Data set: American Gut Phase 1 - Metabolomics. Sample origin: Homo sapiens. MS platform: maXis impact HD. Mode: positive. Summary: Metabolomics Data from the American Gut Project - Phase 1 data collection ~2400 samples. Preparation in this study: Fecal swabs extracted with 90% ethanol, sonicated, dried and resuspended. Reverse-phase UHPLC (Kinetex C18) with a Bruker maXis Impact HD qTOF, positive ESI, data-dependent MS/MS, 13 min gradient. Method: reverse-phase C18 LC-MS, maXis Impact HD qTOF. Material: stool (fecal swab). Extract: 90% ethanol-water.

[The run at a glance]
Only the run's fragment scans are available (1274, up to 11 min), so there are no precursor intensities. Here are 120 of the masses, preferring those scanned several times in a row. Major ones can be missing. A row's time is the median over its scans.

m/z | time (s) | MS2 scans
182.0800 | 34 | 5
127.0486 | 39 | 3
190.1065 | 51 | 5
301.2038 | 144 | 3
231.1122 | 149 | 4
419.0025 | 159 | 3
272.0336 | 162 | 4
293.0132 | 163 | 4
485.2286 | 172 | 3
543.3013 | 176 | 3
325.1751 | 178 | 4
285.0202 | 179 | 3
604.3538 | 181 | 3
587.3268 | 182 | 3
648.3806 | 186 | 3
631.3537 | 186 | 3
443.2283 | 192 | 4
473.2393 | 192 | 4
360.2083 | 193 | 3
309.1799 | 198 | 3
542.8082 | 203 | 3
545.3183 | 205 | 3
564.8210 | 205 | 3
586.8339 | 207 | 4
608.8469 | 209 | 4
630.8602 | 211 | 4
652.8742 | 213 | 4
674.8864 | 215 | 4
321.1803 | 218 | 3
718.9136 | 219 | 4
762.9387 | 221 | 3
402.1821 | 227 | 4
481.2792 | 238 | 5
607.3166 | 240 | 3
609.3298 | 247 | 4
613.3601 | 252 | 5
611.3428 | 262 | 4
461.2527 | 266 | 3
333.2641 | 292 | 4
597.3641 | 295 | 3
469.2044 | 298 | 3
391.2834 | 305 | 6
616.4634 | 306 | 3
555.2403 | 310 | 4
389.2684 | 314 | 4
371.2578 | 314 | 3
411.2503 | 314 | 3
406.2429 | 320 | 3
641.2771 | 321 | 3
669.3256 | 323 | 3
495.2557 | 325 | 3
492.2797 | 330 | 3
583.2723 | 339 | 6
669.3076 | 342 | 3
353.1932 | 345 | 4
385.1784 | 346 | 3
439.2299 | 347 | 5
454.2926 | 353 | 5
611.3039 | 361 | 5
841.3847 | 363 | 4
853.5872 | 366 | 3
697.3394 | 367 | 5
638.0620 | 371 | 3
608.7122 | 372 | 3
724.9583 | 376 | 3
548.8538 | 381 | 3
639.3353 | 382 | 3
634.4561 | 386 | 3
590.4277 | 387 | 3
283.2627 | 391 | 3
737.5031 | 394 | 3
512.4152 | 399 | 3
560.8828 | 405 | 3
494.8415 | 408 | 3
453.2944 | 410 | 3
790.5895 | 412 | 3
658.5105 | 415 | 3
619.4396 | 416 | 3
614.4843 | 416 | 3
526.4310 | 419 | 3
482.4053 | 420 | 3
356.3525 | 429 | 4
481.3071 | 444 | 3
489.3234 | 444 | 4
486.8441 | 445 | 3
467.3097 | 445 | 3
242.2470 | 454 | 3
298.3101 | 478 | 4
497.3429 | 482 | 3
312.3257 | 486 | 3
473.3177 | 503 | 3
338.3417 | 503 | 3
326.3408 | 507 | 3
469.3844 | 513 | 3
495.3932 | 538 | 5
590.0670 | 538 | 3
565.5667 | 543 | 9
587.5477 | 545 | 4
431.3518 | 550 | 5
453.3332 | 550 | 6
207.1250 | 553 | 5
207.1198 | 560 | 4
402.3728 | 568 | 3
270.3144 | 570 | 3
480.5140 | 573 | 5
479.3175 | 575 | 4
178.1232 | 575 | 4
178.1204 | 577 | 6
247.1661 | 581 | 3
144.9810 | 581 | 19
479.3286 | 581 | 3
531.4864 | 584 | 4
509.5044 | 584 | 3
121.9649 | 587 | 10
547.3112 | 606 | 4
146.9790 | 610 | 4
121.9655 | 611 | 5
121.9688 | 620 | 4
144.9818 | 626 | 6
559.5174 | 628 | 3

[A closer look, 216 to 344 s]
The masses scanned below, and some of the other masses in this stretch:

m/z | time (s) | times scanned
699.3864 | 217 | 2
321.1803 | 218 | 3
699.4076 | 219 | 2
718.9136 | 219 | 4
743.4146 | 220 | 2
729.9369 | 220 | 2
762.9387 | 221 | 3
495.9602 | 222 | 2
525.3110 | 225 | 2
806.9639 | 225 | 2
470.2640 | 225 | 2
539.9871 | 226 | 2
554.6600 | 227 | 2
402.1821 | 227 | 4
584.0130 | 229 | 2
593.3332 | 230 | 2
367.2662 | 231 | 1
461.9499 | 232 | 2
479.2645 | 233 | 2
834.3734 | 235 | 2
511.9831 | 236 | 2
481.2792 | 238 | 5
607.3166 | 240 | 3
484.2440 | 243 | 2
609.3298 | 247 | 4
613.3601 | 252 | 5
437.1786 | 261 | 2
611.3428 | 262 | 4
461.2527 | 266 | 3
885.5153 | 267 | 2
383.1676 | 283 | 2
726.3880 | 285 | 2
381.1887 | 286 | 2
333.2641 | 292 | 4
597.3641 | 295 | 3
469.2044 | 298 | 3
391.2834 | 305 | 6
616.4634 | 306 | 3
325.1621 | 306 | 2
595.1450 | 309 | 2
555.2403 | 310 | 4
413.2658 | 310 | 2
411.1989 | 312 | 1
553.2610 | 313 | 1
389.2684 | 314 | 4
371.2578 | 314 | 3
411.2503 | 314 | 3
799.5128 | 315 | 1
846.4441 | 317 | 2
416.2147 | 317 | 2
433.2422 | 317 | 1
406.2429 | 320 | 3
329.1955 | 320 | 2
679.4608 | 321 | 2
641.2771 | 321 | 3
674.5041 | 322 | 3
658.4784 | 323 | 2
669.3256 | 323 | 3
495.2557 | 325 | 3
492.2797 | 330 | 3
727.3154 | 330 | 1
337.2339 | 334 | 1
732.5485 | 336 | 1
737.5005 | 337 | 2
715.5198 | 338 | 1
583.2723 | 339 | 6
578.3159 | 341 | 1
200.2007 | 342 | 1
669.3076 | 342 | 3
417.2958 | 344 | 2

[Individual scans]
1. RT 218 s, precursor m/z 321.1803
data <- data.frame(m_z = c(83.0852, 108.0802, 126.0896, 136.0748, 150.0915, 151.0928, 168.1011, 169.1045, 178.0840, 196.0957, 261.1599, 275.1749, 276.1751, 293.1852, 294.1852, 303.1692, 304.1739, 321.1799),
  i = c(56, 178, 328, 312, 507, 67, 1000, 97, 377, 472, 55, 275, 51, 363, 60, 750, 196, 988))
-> Fragments: 303.1692 C17H23N2O3+, 196.0957 C10H14NO3+, 168.1011 C9H14NO2+, 150.0915 C9H12NO+. Likely formula C17H24N2O4 ([M+H]+, ion C17H25N2O4+).

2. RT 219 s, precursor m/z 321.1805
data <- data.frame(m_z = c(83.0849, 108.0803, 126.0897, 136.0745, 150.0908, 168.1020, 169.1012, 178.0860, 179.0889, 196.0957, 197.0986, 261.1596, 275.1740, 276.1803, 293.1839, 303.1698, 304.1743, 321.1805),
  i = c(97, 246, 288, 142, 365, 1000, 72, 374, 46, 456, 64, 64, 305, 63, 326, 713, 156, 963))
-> Assigned product ions: 303.1698 C17H23N2O3+, 293.1839 C16H25N2O3+, 196.0957 C10H14NO3+, 178.0860 C10H12NO2+, 168.1020 C9H14NO2+, 150.0908 C9H12NO+. Likely formula C17H24N2O4 ([M+H]+, ion C17H25N2O4+).

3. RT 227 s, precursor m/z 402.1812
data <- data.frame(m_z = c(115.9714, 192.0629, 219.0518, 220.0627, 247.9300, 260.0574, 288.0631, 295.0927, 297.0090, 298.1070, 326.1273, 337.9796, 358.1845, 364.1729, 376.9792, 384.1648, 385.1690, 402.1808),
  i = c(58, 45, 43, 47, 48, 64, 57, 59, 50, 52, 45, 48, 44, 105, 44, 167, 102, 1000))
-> Fragment formulas: 326.1273 C18H17FN3O2+, 298.1070 C17H16NO4+. Tentative composition C21H25FN3O4+.

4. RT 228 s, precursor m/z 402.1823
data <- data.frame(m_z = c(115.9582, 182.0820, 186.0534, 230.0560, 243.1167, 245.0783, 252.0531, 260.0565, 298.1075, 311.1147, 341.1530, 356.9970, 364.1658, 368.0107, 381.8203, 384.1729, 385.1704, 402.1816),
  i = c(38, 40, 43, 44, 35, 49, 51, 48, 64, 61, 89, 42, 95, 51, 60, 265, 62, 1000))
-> Fragments: 384.1729 C21H23FN3O3+, 298.1075 C17H16NO4+, 182.0820 C6H13FNO4+. Tentative composition C21H25FN3O4+.

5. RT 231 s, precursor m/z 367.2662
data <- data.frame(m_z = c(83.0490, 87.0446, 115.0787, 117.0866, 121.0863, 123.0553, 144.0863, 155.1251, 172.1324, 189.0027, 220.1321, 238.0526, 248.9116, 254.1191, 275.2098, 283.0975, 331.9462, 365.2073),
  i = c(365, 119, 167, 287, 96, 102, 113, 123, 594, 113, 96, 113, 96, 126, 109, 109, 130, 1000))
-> By mass alone: 123.0553 C6H7N2O+, 121.0863 C5H13O3+, 87.0446 C4H7O2+.

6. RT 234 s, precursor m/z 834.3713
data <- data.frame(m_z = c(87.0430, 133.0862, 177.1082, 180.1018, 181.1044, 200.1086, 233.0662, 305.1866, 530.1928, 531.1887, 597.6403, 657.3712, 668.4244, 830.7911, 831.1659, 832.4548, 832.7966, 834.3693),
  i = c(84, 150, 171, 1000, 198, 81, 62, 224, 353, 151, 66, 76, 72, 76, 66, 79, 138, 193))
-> By mass alone: 133.0862 C6H13O3+, 87.0430 C4H7O2+.

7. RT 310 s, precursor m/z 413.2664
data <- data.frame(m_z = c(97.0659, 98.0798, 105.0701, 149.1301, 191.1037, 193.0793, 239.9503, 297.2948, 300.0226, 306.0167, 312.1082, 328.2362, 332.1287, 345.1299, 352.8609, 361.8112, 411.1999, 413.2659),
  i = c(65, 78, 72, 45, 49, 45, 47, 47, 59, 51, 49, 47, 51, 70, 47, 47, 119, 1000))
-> Tentative composition C24H38NaO4+. This scan alone may not settle the call.

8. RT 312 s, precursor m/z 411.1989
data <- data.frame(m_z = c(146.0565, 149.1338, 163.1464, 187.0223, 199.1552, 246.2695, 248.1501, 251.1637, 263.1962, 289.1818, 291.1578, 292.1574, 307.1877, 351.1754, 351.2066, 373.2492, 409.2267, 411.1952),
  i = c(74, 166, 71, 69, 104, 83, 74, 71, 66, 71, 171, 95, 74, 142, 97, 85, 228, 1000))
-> Assigned product ions: 351.1754 C17H28NaO6+, 307.1877 C16H28NaO4+, 251.1637 C15H23O3+. Tentative composition C19H32NaO8+.

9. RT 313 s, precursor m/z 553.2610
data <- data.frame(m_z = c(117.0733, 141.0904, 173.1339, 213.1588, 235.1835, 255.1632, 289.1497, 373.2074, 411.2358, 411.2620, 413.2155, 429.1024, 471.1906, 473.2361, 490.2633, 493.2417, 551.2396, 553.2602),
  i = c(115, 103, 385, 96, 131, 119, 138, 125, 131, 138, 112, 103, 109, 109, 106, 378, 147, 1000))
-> Composition C26H42NaO11+; not identified further. This scan alone may not settle the call.

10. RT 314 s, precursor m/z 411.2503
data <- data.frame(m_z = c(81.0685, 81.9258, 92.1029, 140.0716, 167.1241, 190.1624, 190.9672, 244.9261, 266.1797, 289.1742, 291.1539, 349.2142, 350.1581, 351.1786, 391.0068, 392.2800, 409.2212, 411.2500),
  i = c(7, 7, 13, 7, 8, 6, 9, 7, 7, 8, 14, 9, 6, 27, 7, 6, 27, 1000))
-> Tentative composition C24H36NaO4+. This scan alone may not settle the call.

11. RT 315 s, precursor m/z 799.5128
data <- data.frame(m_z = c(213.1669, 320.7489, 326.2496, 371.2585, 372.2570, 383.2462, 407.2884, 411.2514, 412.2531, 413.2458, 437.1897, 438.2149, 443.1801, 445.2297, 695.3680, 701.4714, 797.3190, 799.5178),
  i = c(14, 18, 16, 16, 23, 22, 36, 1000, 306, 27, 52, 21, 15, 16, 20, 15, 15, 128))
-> Tentative composition C48H72NaO8+. This scan alone may not settle the call.

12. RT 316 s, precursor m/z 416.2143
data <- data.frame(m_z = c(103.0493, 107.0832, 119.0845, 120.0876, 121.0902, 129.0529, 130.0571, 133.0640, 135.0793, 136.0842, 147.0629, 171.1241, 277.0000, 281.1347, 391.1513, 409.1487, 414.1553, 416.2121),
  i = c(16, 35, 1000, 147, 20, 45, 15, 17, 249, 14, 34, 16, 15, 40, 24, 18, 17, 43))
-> Tentative composition C17H30N5O7+. The call may need more than this one scan.

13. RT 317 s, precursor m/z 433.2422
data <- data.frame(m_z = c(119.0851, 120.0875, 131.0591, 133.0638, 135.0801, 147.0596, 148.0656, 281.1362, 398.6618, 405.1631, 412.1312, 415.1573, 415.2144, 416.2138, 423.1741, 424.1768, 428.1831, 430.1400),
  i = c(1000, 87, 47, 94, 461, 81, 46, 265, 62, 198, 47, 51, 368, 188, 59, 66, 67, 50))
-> Precursor loses NH3 to 416.2138. By mass alone: 119.0851 C9H11+.

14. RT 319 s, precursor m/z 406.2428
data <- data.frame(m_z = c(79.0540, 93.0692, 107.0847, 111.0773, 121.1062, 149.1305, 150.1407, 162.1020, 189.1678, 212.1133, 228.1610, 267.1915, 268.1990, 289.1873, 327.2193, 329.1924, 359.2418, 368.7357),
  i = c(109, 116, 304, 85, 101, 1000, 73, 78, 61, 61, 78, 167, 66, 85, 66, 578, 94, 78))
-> Tentative composition C19H36NO8+. This scan alone may not settle the call. Some main peaks are unassigned, so the spectrum may be mixed.

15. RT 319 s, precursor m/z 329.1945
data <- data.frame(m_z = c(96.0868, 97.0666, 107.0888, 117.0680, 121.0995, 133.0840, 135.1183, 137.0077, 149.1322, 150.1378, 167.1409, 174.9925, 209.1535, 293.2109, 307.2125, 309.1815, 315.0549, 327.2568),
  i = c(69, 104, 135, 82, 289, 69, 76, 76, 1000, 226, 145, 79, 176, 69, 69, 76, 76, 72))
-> Precursor loses C6H10O5 to 167.1409, C6H12O6 to 149.1322. Likely formula C17H28O6 ([M+H]+, ion C17H29O6+). Class: Carboxylic acids and derivatives. This scan alone may not settle the call.

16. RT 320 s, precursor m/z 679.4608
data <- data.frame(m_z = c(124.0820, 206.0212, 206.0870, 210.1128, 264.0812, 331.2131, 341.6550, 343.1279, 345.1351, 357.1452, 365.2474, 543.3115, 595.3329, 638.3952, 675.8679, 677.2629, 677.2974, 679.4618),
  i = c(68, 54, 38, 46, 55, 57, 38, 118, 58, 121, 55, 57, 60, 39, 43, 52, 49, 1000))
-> Tentative composition C33H68NaO12+. Another ion of the same compound would help confirm this.

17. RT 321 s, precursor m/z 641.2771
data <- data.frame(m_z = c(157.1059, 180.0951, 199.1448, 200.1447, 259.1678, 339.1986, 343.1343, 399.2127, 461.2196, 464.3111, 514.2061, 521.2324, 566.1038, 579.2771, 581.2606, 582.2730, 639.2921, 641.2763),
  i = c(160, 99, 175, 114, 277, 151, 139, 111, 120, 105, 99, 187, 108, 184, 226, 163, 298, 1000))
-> Tentative composition C29H46NaO14+. This scan alone may not settle the call.

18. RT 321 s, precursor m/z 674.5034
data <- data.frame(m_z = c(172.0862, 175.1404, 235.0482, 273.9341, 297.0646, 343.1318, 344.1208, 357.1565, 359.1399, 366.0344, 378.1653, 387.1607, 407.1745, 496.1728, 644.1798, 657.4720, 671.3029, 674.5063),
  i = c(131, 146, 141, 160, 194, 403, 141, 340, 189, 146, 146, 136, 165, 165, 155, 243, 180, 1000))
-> Tentative composition C33H72NO12+. This scan alone may not settle the call.

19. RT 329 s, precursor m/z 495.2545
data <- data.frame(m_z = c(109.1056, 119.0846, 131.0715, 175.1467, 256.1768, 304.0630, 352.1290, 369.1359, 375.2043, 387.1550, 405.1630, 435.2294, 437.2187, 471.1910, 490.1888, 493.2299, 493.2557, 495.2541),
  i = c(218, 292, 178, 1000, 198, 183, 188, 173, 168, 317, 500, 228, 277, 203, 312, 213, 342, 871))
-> Tentative composition C24H40NaO9+. This scan alone may not settle the call. Some main peaks are unassigned, so the spectrum may be mixed.

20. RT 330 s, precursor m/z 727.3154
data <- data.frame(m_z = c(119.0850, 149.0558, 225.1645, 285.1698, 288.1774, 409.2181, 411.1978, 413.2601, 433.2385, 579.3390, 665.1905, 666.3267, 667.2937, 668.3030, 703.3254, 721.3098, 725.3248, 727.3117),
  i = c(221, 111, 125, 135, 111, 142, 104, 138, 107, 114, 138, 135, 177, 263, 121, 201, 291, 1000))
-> Precursor loses C2H4O2 to 667.2937. Tentative composition C33H52NaO16+. This scan alone may not settle the call.

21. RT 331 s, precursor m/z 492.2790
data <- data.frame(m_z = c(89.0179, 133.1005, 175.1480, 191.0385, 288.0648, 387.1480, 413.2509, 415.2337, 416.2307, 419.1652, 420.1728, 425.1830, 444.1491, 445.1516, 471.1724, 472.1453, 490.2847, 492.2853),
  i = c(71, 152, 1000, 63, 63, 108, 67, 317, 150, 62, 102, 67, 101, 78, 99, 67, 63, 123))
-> Likely formula C23H38O10 ([M+NH4]+, ion C23H42NO10+). This scan alone may not settle the call.

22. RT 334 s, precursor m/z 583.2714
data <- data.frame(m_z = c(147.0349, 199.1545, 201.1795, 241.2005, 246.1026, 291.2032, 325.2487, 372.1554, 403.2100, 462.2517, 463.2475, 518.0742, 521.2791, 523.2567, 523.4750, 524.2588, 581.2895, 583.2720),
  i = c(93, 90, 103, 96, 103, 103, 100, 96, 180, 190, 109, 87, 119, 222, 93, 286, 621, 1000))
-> Precursor loses C6H12O6 to 403.2100. Tentative composition C27H44NaO12+. This scan alone may not settle the call.

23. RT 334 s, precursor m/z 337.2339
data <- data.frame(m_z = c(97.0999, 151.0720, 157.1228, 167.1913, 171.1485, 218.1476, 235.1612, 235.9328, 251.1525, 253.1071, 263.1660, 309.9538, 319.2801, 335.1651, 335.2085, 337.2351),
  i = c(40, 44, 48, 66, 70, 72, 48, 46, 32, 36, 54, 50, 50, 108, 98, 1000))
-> Tentative composition C18H34NaO4+. Another ion of the same compound would help confirm this.

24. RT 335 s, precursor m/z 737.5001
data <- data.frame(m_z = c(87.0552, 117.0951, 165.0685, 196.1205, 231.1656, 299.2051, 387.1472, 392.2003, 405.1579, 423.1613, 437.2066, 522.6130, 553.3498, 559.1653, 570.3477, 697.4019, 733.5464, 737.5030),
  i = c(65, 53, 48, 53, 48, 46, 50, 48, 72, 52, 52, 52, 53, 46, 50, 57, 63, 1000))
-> Composition C36H74NaO13+; not identified further. Another ion of the same compound would help confirm this.

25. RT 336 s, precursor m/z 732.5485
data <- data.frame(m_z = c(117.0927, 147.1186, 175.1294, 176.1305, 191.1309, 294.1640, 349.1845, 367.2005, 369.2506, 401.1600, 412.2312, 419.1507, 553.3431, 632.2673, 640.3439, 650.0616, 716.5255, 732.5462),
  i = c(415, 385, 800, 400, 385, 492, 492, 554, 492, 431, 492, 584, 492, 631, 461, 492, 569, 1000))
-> Tentative composition C36H78NO13+. This scan alone may not settle the call. Some main peaks are unassigned, so the spectrum may be mixed.

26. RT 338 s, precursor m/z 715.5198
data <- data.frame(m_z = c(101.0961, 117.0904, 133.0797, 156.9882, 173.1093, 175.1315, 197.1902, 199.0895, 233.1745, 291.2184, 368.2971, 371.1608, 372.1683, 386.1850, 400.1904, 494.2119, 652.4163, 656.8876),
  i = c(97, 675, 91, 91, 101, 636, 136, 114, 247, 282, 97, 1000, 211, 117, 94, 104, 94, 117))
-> Composition C36H75O13+; not identified further. This scan alone may not settle the call.

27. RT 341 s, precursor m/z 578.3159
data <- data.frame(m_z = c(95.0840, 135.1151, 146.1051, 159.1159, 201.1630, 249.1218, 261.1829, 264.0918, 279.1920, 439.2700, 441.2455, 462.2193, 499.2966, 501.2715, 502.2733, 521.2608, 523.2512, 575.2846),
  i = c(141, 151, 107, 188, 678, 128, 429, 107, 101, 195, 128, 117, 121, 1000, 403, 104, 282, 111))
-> Tentative composition C27H48NO12+. This scan alone may not settle the call.

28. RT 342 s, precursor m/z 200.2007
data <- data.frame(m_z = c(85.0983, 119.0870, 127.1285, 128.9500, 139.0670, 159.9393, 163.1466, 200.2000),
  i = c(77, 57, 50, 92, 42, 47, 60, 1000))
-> Tentative composition C12H26NO+.

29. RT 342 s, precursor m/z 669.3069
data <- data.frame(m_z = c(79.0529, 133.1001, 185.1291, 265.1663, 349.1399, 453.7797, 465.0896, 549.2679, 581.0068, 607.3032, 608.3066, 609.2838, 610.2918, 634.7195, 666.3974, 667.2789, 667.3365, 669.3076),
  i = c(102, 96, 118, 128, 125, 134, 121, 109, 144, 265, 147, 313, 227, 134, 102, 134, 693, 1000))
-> Precursor loses C2H4O2 to 609.2838. Tentative composition C31H50NaO14+. This scan alone may not settle the call.

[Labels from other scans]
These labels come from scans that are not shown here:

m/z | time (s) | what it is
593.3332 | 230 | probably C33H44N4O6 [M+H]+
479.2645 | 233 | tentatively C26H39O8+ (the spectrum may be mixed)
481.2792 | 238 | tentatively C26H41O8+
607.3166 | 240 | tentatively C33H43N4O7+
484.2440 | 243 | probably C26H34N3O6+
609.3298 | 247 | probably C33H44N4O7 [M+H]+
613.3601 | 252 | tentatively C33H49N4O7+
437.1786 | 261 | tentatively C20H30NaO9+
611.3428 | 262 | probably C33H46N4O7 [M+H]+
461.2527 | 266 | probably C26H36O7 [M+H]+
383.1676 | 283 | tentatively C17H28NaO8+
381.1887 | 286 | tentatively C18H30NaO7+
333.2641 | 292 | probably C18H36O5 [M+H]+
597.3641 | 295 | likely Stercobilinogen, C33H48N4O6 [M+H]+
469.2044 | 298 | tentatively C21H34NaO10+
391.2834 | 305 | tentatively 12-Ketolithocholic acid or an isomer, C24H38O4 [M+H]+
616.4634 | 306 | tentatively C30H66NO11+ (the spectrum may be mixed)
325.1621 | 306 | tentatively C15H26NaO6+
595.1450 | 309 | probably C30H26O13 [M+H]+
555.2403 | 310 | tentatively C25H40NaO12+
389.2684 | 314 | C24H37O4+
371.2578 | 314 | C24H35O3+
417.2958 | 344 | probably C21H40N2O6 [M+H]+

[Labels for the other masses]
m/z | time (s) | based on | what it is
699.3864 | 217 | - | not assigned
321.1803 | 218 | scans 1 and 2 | probably C17H24N2O4 [M+H]+
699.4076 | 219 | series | likely an ethoxylated polymer, in a series with steps of C2H4O
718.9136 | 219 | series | likely an ethoxylated polymer, in a series with steps of C2H4O
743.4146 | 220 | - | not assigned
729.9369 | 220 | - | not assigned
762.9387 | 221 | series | likely an ethoxylated polymer, in a series with steps of C2H4O
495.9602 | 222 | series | likely an ethoxylated polymer, in a series with steps of C2H4O
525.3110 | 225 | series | likely an ethoxylated polymer, in a series with steps of C2H4O
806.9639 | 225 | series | likely an ethoxylated polymer, in a series with steps of C2H4O
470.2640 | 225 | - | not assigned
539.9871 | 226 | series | likely an ethoxylated polymer, in a series with steps of C2H4O
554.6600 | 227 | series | likely an ethoxylated polymer, in a series with steps of C2H4O
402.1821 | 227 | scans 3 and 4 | tentatively C21H25FN3O4+
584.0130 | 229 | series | likely an ethoxylated polymer, in a series with steps of C2H4O
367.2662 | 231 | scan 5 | not assigned
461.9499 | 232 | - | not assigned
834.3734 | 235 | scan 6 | not assigned
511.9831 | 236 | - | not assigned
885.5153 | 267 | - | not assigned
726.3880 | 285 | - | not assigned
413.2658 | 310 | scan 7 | tentatively C24H38NaO4+
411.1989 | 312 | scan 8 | tentatively C19H32NaO8+
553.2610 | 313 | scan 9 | probably C26H42NaO11+
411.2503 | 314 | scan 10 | tentatively C24H36NaO4+
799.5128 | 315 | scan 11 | tentatively C48H72NaO8+
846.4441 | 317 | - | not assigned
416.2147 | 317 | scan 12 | tentatively C17H30N5O7+
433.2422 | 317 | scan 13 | not assigned
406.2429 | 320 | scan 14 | tentatively C19H36NO8+ (the spectrum may be mixed)
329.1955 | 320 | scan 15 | probably C17H28O6 [M+H]+
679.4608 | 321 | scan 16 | tentatively C33H68NaO12+
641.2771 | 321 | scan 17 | tentatively C29H46NaO14+
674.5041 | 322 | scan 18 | tentatively C33H72NO12+
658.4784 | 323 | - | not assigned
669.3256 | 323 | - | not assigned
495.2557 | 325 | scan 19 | tentatively C24H40NaO9+ (the spectrum may be mixed)
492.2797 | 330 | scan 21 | probably C23H38O10 [M+NH4]+
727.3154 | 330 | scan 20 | tentatively C33H52NaO16+
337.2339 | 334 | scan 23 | tentatively C18H34NaO4+
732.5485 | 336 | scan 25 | tentatively C36H78NO13+ (the spectrum may be mixed)
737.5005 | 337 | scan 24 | probably C36H74NaO13+
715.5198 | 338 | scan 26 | probably C36H75O13+
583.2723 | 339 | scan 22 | tentatively C27H44NaO12+
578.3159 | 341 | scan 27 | tentatively C27H48NO12+
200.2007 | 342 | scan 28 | tentatively C12H26NO+
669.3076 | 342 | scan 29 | tentatively C31H50NaO14+